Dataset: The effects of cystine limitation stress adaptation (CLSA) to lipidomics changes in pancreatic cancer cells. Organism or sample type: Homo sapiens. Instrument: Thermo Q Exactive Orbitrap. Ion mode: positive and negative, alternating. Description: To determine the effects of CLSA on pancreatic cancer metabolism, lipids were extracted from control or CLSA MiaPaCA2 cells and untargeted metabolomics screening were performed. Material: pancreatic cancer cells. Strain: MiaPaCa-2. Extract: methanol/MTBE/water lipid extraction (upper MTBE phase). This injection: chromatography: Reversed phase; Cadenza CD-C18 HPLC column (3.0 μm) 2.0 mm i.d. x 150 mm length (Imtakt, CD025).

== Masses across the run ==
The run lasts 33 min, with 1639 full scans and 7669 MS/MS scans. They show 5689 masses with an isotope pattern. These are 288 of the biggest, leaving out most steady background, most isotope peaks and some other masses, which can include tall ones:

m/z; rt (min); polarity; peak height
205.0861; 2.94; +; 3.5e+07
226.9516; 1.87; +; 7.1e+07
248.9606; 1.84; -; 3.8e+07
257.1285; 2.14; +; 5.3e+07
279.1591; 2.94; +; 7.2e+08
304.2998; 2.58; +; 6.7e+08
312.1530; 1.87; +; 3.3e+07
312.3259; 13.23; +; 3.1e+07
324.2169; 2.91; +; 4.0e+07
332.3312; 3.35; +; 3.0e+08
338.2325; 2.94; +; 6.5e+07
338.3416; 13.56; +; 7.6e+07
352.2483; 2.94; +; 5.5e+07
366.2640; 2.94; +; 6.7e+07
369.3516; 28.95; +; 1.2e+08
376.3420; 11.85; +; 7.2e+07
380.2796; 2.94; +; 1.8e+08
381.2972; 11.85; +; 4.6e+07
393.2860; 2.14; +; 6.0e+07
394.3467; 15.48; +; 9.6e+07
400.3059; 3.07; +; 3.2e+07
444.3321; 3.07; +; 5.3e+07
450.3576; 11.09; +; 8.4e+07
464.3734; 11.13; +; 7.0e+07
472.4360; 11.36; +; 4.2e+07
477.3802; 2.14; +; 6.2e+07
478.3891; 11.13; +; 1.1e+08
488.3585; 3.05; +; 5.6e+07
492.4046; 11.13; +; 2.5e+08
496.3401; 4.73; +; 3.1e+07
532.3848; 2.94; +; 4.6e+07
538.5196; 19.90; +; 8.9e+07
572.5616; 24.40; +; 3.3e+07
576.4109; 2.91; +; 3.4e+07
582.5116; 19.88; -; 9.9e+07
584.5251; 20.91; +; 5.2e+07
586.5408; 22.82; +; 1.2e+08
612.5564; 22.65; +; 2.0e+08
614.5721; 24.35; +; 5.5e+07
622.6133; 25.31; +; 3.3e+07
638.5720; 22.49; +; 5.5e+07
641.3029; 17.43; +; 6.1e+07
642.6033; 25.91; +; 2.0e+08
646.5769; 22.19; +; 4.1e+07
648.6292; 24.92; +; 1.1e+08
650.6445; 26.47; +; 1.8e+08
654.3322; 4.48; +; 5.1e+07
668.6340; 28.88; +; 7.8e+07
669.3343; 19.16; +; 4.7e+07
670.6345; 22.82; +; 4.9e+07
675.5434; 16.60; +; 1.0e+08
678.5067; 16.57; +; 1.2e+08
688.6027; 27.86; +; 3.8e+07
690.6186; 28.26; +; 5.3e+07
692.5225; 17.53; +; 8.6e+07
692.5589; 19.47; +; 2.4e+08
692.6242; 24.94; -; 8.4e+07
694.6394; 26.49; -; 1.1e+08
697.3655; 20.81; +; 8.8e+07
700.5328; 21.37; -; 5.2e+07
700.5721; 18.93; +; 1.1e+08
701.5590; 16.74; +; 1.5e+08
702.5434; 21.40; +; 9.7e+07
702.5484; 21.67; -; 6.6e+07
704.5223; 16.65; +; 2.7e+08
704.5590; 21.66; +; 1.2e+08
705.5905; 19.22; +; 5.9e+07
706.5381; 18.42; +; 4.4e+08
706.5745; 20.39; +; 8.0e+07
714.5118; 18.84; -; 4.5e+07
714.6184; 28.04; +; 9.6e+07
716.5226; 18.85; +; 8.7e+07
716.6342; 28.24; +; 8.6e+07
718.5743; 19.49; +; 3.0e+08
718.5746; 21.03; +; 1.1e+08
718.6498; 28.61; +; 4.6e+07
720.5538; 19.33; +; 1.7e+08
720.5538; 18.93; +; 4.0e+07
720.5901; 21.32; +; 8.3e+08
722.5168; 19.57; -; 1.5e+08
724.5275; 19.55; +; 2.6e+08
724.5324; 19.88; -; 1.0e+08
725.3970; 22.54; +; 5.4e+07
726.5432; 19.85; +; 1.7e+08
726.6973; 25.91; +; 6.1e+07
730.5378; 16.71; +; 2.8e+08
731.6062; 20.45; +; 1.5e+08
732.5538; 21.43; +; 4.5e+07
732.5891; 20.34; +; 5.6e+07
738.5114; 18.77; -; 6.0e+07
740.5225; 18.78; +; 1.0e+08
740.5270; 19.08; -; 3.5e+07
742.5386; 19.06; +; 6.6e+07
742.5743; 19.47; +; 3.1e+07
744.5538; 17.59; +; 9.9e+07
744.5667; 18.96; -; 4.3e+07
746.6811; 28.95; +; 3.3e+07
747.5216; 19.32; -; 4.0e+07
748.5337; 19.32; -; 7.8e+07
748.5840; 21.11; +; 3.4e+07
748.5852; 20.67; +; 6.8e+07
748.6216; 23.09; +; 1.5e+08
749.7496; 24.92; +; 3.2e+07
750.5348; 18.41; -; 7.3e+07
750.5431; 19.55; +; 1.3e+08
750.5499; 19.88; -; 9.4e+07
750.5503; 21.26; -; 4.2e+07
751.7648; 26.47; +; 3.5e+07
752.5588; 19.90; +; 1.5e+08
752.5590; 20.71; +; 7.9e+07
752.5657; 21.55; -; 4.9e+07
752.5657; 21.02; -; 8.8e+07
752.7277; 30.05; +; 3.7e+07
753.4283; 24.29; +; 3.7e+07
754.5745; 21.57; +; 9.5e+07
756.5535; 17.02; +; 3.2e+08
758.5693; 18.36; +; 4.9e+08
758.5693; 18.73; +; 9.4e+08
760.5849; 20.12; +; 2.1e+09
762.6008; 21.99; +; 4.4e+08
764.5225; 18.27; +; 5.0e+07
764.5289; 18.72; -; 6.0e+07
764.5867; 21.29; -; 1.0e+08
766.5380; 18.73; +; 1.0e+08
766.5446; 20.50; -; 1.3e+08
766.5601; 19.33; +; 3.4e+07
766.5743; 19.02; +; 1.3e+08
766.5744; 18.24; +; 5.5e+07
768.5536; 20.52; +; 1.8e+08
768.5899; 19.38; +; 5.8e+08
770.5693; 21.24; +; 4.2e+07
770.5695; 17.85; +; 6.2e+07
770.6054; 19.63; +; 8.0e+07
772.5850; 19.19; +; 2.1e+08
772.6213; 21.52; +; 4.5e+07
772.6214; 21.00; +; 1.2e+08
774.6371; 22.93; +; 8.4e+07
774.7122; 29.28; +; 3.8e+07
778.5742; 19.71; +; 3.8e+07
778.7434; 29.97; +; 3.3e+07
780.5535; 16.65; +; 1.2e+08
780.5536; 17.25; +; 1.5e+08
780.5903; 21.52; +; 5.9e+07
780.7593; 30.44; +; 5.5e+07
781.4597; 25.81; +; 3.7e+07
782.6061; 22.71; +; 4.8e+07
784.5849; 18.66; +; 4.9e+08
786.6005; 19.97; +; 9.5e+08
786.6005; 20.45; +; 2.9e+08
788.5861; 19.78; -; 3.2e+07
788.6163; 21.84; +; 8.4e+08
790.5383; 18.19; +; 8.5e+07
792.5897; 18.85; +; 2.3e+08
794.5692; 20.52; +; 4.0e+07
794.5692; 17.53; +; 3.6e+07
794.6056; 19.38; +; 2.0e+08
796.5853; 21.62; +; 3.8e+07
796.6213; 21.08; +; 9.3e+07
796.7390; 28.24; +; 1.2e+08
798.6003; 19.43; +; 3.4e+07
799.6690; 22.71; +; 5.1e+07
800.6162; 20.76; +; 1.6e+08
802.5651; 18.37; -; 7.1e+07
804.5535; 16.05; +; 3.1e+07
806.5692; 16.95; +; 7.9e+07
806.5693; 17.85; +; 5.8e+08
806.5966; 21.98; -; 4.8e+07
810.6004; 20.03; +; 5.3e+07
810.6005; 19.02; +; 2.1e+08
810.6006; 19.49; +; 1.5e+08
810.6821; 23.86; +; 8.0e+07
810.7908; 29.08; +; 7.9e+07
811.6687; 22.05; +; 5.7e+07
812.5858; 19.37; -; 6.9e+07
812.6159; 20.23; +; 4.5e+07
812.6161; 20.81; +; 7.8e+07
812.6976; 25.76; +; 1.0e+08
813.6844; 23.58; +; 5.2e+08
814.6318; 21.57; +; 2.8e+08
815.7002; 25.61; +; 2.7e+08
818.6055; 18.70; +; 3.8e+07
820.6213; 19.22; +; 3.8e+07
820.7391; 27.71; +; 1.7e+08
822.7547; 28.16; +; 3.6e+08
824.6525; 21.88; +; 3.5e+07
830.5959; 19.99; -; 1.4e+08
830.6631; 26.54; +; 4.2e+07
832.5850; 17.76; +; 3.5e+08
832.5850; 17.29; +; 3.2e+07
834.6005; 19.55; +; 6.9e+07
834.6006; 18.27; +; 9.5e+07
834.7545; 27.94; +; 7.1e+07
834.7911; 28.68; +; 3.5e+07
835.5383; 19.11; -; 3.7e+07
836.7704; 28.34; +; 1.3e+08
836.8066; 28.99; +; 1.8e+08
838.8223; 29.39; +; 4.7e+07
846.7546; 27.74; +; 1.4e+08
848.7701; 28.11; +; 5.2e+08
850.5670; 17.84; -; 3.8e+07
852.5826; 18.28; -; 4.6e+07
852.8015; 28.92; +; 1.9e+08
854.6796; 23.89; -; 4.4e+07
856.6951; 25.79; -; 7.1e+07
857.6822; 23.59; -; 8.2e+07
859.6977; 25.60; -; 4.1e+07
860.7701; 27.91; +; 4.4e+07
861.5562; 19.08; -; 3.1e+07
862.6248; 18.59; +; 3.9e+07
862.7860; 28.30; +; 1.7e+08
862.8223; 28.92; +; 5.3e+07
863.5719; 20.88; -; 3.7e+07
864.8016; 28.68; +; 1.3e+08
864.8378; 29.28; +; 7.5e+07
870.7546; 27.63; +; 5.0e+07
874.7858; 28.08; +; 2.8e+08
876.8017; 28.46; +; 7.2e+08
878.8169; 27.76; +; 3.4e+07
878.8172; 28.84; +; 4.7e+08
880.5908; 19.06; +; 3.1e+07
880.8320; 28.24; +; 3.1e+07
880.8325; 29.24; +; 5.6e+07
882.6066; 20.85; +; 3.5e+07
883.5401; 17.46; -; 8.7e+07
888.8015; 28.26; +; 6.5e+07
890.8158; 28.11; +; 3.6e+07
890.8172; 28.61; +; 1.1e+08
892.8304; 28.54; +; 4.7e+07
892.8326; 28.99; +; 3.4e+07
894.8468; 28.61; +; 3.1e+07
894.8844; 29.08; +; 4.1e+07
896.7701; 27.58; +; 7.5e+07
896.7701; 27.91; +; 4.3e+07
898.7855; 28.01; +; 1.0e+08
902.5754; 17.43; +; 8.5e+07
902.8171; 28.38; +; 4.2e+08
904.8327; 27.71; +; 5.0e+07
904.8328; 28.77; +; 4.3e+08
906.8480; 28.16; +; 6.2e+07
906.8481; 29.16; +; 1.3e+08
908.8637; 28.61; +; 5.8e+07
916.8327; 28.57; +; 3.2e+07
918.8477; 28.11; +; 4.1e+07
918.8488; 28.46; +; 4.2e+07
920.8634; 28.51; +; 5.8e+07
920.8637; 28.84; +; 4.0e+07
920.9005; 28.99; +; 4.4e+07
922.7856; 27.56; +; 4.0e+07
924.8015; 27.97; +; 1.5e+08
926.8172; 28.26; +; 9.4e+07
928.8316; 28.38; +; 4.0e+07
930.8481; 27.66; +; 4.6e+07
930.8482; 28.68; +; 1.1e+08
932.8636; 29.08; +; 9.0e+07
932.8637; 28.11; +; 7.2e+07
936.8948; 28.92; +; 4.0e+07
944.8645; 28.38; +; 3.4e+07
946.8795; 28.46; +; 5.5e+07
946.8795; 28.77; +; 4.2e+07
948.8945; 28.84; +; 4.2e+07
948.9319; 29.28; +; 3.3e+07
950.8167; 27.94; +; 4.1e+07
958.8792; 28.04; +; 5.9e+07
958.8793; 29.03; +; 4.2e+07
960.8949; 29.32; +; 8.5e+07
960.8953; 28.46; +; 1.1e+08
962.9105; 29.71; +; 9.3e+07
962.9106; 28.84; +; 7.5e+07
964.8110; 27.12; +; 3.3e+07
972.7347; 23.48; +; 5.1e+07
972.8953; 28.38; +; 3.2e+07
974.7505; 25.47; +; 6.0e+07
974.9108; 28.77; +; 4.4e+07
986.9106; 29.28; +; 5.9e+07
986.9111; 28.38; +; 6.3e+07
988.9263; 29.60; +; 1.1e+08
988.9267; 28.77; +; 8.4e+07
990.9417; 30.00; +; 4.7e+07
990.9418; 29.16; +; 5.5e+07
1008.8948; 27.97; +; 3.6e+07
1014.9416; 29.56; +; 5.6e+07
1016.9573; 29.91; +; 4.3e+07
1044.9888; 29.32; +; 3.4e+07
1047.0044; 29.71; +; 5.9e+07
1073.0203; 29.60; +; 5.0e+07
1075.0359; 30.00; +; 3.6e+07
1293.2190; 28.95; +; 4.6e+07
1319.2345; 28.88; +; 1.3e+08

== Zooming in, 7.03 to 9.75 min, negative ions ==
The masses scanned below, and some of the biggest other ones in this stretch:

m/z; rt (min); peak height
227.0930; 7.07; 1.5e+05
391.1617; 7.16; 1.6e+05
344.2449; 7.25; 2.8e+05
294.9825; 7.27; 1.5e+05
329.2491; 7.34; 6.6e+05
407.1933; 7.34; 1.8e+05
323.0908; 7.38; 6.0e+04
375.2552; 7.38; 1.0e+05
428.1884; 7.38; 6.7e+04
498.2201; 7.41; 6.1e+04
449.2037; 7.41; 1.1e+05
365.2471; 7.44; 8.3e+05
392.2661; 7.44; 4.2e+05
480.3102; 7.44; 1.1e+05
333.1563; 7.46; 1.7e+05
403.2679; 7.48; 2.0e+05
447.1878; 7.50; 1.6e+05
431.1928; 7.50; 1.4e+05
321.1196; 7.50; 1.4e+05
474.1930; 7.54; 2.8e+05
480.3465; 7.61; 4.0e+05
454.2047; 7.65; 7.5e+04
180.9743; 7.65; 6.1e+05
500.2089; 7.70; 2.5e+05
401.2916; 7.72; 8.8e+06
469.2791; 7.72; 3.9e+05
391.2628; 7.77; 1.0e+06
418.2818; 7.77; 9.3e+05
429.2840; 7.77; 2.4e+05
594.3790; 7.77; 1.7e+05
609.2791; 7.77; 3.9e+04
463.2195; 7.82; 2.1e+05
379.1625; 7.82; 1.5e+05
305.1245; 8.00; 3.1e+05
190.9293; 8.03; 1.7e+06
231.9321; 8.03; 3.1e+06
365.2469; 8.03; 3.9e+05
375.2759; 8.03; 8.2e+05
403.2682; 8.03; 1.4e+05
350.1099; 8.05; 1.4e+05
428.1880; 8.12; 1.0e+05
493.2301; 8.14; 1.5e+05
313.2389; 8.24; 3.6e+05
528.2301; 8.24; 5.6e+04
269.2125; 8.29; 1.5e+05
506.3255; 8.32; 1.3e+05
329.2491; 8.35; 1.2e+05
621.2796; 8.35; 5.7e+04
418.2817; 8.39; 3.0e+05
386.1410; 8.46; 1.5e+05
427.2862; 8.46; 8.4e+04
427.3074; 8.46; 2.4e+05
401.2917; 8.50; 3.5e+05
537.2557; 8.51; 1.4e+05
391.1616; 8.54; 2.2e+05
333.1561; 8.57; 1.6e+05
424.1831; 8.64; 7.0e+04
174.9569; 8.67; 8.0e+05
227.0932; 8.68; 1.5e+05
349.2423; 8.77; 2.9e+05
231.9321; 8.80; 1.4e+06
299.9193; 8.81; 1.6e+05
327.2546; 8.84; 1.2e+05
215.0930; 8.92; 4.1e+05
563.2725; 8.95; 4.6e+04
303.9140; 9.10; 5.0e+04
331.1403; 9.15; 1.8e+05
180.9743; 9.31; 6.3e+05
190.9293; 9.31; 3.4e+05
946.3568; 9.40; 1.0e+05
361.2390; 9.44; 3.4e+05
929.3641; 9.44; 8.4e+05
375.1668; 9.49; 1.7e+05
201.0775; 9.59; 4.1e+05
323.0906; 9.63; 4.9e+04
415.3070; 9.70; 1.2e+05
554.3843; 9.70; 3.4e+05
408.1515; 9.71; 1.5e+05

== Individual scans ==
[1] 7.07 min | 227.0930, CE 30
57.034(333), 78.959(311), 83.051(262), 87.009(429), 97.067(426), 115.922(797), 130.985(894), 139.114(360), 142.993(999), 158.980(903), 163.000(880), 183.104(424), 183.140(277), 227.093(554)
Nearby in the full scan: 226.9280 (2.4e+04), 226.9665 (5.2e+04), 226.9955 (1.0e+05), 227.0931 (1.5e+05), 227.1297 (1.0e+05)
Losses from the precursor: CO2 to 183.104. Ion formula probably C11H15O5-. This ion alone may not settle the call. The spectrum may be mixed.

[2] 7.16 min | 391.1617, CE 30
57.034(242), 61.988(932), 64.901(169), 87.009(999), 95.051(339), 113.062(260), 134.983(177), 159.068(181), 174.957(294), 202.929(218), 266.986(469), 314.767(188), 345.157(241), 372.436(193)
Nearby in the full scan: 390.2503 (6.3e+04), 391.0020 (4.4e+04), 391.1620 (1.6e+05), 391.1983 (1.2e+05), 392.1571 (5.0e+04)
Fragments with one fitting formula: 87.009 C3H3O3-, 57.034 C3H5O-. Formula: undetermined. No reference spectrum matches. The spectrum may be mixed.

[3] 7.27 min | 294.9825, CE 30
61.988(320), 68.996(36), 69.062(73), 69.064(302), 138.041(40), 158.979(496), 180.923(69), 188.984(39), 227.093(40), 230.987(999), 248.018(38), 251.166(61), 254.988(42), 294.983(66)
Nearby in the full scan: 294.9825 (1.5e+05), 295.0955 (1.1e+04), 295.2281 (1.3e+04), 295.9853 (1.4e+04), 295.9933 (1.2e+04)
Reads as inorganic or metal-containing ion. Confidence 0.80.

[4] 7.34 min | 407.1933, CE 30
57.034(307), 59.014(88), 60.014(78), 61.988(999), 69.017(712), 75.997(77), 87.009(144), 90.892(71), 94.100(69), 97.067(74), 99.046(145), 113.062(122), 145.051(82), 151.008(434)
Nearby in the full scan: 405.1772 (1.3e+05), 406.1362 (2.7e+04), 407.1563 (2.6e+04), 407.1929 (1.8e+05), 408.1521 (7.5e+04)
Fragments with one fitting formula: 97.067 C6H9O-, 87.009 C3H3O3-, 59.014 C2H3O2-, 57.034 C3H5O-. Formula: undetermined. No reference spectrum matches.

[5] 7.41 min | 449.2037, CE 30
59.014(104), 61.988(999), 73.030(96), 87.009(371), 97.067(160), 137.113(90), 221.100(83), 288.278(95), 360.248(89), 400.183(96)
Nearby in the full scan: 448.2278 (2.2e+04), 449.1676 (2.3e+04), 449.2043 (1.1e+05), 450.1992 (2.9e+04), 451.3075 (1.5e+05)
Fragments with one fitting formula: 87.009 C3H3O3-, 73.030 C3H5O2-, 59.014 C2H3O2-. Formula: undetermined. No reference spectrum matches.

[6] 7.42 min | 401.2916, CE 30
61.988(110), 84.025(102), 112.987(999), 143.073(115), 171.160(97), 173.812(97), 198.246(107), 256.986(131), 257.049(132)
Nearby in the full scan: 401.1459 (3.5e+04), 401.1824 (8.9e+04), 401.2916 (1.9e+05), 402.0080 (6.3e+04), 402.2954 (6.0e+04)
Ion formula probably C22H41O6-. A better scan would help confirm this. The spectrum may be mixed.

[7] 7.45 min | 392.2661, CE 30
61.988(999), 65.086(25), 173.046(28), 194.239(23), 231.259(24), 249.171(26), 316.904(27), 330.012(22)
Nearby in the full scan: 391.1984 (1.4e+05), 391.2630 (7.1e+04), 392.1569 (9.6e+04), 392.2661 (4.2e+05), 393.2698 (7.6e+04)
Tentative formulas, best first: C19H38NO7- 0.79. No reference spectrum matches.

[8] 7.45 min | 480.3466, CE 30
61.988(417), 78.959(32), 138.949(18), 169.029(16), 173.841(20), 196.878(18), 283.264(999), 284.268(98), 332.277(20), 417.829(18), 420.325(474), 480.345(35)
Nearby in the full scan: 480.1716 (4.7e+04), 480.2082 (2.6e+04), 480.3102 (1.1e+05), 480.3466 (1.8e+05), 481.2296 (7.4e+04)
Losses from the precursor: C2H4O2 to 420.325. Ion formula probably C24H51NO6P-. Confidence 0.51. The spectrum may be mixed.

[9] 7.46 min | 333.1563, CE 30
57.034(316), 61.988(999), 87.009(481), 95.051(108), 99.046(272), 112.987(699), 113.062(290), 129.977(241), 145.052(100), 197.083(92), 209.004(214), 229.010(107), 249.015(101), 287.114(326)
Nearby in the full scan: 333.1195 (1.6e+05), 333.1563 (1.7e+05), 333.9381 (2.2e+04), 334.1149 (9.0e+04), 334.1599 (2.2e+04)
Losses from the precursor: C2H6O to 287.114. Ion formula probably C15H25O8-. This spectrum alone may not be enough to confirm it. The spectrum may be mixed.

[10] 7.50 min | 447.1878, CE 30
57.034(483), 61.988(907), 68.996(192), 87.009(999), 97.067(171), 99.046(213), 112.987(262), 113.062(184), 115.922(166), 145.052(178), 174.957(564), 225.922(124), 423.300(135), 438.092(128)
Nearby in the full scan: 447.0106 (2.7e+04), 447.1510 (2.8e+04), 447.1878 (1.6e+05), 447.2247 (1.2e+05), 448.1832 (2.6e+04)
Fragments with one fitting formula: 87.009 C3H3O3-, 57.034 C3H5O-. Formula: undetermined. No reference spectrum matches. The spectrum may be mixed.

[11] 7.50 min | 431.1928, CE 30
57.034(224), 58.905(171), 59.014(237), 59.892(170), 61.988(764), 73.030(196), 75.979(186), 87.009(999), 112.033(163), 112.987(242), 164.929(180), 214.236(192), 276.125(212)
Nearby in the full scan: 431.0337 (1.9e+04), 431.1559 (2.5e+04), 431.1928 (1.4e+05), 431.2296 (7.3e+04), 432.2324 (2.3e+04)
Fragments with one fitting formula: 87.009 C3H3O3-, 73.030 C3H5O2-, 59.014 C2H3O2-, 57.034 C3H5O-. Formula: undetermined. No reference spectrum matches.

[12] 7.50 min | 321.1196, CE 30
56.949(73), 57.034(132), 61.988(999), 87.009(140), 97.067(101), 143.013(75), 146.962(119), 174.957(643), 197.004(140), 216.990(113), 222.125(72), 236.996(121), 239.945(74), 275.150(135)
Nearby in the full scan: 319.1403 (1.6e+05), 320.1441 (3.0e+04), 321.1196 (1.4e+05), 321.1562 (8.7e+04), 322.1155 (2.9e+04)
Ion formula probably C13H21O9-. This ion alone may not settle the call. Some main peaks are unassigned, so the spectrum may be mixed.

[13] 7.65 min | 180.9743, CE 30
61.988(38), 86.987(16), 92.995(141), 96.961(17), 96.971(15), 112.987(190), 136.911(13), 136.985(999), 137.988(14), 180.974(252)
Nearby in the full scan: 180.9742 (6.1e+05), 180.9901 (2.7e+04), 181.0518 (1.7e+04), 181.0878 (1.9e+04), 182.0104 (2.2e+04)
Reads as inorganic or metal-containing ion. Confidence 0.80.

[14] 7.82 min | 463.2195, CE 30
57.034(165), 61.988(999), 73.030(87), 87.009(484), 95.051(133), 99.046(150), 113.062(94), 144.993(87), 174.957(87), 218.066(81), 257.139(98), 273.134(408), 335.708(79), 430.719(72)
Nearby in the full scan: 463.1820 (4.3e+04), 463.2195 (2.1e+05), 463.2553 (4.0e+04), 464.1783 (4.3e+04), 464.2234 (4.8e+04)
Fragments with one fitting formula: 87.009 C3H3O3-, 73.030 C3H5O2-, 57.034 C3H5O-. Formula: undetermined. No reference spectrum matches.

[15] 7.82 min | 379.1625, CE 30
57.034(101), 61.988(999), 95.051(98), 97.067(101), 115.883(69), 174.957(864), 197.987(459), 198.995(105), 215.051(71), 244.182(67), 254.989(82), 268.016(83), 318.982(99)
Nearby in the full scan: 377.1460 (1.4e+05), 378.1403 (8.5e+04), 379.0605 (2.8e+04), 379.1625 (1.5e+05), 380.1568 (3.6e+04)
Fragments with one fitting formula: 95.051 C6H7O-, 57.034 C3H5O-. Formula: undetermined. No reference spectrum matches.

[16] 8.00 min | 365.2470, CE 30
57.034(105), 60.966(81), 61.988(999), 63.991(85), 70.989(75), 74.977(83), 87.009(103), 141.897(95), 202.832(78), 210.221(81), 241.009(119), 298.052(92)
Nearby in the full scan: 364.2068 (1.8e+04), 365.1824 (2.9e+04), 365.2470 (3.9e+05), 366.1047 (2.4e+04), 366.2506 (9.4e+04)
Fragments with one fitting formula: 87.009 C3H3O3-, 57.034 C3H5O-. Formula: undetermined. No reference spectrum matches.

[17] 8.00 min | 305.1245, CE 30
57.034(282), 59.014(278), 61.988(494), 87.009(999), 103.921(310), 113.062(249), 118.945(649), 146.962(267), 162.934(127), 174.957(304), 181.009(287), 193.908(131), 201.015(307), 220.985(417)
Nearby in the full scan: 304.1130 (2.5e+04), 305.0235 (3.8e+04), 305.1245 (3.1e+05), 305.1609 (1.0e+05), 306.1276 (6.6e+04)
Ion formula probably C13H21O8-. This ion alone may not settle the call. Some main peaks are unassigned, so the spectrum may be mixed.

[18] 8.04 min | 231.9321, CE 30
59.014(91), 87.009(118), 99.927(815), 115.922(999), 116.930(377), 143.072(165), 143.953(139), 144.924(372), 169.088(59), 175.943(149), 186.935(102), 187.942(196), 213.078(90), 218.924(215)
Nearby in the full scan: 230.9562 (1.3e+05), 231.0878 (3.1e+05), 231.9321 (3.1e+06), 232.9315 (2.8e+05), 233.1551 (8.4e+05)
Reads as inorganic or metal-containing ion. Confidence 0.80.

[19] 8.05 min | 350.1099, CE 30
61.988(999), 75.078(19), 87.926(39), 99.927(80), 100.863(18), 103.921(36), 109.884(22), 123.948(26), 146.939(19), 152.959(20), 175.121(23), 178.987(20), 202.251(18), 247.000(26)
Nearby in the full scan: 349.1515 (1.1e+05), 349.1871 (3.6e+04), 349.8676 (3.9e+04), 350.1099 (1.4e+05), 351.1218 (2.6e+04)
Tentative formulas, best first: C13H20NO10- 0.23; C14H24NO5S2- 0.11. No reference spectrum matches.

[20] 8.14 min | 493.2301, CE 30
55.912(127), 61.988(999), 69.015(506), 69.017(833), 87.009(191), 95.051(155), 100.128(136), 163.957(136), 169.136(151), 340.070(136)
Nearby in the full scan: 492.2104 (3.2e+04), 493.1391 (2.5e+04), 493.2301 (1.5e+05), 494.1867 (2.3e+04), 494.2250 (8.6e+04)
Fragments with one fitting formula: 95.051 C6H7O-, 87.009 C3H3O3-. Formula: undetermined. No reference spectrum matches.

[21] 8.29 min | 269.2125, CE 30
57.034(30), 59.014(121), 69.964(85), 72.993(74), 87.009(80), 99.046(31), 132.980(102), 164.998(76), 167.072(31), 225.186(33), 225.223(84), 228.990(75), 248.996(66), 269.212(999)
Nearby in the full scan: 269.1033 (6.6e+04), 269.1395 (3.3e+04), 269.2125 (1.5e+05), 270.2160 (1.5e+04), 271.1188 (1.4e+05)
Losses from the precursor: CO2 to 225.223. Ion formula probably C16H29O3-.

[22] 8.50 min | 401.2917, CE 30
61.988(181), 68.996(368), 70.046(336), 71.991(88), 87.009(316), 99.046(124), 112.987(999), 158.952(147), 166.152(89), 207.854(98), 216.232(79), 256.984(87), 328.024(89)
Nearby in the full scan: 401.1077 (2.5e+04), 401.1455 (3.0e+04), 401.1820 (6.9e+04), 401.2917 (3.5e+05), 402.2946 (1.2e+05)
Fragments with one fitting formula: 99.046 C5H7O2-, 87.009 C3H3O3-. Formula: undetermined. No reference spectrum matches.

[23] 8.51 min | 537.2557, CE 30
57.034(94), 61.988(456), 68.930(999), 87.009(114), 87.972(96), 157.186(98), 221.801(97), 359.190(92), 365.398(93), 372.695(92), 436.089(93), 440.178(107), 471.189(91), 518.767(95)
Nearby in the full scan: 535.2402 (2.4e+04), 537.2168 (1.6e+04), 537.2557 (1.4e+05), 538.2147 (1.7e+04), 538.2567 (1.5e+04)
Fragments with one fitting formula: 87.009 C3H3O3-, 57.034 C3H5O-. Formula: undetermined. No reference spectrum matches.

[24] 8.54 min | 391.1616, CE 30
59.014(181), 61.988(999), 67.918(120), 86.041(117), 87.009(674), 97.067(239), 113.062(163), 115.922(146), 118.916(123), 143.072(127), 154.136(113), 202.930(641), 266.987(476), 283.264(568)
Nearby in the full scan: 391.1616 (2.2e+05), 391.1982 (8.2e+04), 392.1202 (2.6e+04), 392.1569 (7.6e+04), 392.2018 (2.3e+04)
Fragments with one fitting formula: 143.072 C7H11O3-, 87.009 C3H3O3-, 59.014 C2H3O2-. Formula: undetermined. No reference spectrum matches.

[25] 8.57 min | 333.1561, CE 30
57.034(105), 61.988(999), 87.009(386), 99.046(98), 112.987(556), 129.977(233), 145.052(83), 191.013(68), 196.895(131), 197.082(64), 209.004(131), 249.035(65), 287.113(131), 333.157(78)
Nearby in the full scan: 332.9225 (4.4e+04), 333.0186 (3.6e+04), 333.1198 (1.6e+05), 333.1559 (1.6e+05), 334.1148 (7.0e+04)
Fragments with one fitting formula: 87.009 C3H3O3-, 57.034 C3H5O-. Formula: undetermined. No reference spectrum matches. The spectrum may be mixed.

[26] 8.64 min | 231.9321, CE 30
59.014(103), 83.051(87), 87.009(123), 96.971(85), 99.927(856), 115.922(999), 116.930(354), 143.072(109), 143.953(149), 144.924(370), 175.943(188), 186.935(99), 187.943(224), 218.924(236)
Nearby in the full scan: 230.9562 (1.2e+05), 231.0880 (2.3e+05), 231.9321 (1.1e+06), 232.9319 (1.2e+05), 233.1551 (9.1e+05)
Reads as inorganic or metal-containing ion. Confidence 0.80.

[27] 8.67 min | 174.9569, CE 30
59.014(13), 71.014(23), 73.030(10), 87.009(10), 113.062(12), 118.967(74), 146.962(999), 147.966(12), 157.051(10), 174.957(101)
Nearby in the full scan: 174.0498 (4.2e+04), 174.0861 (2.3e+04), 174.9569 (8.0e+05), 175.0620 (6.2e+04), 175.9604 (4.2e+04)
Reads as inorganic or metal-containing ion. Confidence 0.80.

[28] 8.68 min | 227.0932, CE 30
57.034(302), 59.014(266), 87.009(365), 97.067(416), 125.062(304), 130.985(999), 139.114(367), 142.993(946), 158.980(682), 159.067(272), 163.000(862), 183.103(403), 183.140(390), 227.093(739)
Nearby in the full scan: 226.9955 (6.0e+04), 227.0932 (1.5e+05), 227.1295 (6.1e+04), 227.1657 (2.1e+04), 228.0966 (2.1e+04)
Losses from the precursor: CO2 to 183.103. Ion formula probably C11H15O5-. This ion alone may not settle the call. The spectrum may be mixed.

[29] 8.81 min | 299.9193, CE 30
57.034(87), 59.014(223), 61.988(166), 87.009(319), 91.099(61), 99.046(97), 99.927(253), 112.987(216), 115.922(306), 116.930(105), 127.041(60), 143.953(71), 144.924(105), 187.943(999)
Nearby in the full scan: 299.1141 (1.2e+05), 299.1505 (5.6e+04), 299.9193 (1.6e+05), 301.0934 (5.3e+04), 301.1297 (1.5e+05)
Fragments with one fitting formula: 87.009 C3H3O3-, 59.014 C2H3O2-, 57.034 C3H5O-. Formula: undetermined. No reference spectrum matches.

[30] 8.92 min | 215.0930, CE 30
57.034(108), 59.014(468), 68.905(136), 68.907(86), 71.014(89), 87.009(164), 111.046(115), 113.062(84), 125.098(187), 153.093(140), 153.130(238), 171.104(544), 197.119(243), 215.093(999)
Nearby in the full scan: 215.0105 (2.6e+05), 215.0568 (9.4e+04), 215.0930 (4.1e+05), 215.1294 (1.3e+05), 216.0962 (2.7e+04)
Losses from the precursor: CO2 to 171.104. Ion formula probably C10H15O5-. This spectrum alone may not be enough to confirm it. Confidence 0.70. The spectrum may be mixed.

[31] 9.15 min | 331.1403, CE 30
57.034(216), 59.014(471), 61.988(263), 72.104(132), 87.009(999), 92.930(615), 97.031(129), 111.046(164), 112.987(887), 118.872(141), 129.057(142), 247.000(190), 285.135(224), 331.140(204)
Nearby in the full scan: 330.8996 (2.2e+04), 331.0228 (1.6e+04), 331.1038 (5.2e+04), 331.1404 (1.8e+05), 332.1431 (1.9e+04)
Losses from the precursor: CH2O2 to 285.135. Fragments with one fitting formula: 87.009 C3H3O3-, 59.014 C2H3O2-, 57.034 C3H5O-. Formula: undetermined. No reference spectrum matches.

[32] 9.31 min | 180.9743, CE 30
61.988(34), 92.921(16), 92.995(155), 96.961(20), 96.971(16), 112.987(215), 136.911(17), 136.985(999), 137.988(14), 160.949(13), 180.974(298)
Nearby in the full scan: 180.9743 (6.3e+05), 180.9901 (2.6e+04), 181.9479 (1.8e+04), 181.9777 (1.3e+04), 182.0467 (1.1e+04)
Reads as inorganic or metal-containing ion. Confidence 0.80.

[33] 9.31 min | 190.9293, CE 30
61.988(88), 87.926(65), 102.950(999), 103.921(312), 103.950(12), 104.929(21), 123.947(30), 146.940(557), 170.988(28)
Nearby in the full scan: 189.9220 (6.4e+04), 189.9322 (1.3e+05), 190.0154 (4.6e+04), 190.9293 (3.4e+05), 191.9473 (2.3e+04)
Reads as inorganic or metal-containing ion. Confidence 0.80.

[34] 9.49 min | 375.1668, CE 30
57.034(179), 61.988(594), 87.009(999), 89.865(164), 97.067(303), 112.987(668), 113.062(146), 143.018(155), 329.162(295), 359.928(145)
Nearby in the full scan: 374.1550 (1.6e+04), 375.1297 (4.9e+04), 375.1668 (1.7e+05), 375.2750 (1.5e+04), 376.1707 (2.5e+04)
Losses from the precursor: CH2O2 to 329.162. Ion formula probably C17H27O9-. A better scan would help confirm this.

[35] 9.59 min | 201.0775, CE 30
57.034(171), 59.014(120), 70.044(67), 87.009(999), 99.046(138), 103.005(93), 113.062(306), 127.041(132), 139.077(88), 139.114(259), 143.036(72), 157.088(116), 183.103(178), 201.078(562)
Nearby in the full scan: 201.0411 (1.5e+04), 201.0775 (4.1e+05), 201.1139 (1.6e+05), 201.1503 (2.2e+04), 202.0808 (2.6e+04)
Losses from the precursor: CO2 to 157.088. Ion formula probably C9H13O5-. Confidence 0.85.

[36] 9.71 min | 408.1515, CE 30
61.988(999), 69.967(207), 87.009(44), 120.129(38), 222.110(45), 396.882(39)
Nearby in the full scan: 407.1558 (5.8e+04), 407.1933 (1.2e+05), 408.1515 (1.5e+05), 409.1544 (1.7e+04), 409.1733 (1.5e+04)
Tentative formulas, best first: C16H26NO11- 0.74. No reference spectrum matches.

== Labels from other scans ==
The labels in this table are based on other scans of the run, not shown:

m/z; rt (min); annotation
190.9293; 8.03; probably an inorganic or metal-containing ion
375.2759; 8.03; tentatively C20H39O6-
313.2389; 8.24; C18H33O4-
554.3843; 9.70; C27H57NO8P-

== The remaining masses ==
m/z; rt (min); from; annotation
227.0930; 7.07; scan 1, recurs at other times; tentatively C11H15O5- (the spectrum may be mixed) (perhaps background, or a peak's tail)
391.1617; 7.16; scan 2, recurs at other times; unlabelled (perhaps background, or a peak's tail)
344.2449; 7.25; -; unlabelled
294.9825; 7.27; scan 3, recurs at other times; probably an inorganic or metal-containing ion (perhaps background, or a peak's tail)
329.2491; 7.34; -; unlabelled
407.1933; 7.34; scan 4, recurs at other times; unlabelled (perhaps background, or a peak's tail)
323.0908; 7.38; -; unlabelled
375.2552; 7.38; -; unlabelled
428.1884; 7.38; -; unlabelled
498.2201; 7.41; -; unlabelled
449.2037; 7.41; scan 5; unlabelled
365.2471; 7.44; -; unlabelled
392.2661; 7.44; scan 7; unlabelled
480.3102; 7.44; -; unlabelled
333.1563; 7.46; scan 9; tentatively C15H25O8- (the spectrum may be mixed)
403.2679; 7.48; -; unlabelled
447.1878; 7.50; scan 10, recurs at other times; unlabelled (perhaps background, or a peak's tail)
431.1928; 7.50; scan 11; unlabelled
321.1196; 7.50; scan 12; tentatively C13H21O9- (the spectrum may be mixed)
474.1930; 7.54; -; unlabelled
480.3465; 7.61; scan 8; tentatively C24H51NO6P- (the spectrum may be mixed)
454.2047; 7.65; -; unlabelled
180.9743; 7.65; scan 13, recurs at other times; probably an inorganic or metal-containing ion (perhaps background, or a peak's tail)
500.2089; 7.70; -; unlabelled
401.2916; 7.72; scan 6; tentatively C22H41O6- (the spectrum may be mixed), which with 391.2628, 418.2818 and 469.2791 fits [M+HCOO]- of C21H40O4
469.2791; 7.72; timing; probably [M+HCOO+HCOONa]- of the molecule that gives 401.2916 (tentatively C21H40O4)
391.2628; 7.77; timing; probably [M+Cl]- of the molecule that gives 401.2916 (tentatively C21H40O4)
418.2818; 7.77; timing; probably [M+NO3]- of the molecule that gives 401.2916 (tentatively C21H40O4)
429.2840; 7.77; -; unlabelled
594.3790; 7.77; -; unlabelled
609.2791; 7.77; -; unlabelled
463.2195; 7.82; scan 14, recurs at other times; unlabelled (perhaps background, or a peak's tail)
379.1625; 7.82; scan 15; unlabelled
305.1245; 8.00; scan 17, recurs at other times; tentatively C13H21O8- (the spectrum may be mixed) (perhaps background, or a peak's tail)
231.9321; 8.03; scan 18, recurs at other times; probably an inorganic or metal-containing ion (perhaps background, or a peak's tail)
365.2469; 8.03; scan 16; unlabelled
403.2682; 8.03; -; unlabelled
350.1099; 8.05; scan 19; unlabelled
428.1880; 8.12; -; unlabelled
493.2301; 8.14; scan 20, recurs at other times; unlabelled (perhaps background, or a peak's tail)
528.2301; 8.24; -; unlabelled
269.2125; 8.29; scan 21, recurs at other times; tentatively C16H29O3- (perhaps background, or a peak's tail)
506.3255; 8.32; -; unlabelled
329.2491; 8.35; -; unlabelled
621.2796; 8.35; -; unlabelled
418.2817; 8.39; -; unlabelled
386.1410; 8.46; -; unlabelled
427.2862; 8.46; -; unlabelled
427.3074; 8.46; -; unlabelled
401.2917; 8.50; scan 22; unlabelled
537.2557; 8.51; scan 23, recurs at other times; unlabelled (perhaps background, or a peak's tail)
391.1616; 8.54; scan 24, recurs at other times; unlabelled (perhaps background, or a peak's tail)
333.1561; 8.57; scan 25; unlabelled
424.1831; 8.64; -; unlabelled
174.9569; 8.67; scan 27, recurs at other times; probably an inorganic or metal-containing ion (perhaps background, or a peak's tail)
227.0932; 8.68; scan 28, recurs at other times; tentatively C11H15O5- (the spectrum may be mixed) (perhaps background, or a peak's tail)
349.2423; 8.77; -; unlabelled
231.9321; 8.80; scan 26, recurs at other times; probably an inorganic or metal-containing ion (perhaps background, or a peak's tail)
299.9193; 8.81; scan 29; unlabelled
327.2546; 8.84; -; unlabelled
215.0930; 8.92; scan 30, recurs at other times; tentatively C10H15O5- (the spectrum may be mixed) (perhaps background, or a peak's tail)
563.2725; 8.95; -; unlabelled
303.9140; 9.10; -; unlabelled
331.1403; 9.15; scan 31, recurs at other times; unlabelled (perhaps background, or a peak's tail)
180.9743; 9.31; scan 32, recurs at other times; probably an inorganic or metal-containing ion (perhaps background, or a peak's tail)
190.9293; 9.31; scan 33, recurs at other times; probably an inorganic or metal-containing ion (perhaps background, or a peak's tail)
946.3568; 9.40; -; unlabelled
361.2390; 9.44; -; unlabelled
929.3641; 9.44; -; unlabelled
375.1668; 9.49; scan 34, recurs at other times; tentatively C17H27O9- (perhaps background, or a peak's tail)
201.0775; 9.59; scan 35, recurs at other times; tentatively C9H13O5- (perhaps background, or a peak's tail)
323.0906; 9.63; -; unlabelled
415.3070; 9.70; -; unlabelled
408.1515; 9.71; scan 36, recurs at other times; unlabelled (perhaps background, or a peak's tail)

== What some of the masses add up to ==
- At 7.72 min, 4 masses probably come from one molecule, C21H40O4: 401.2916 [M+HCOO]-, 391.2628 [M+Cl]-, 418.2818 [M+NO3]- and 469.2791 [M+HCOO+HCOONa]-.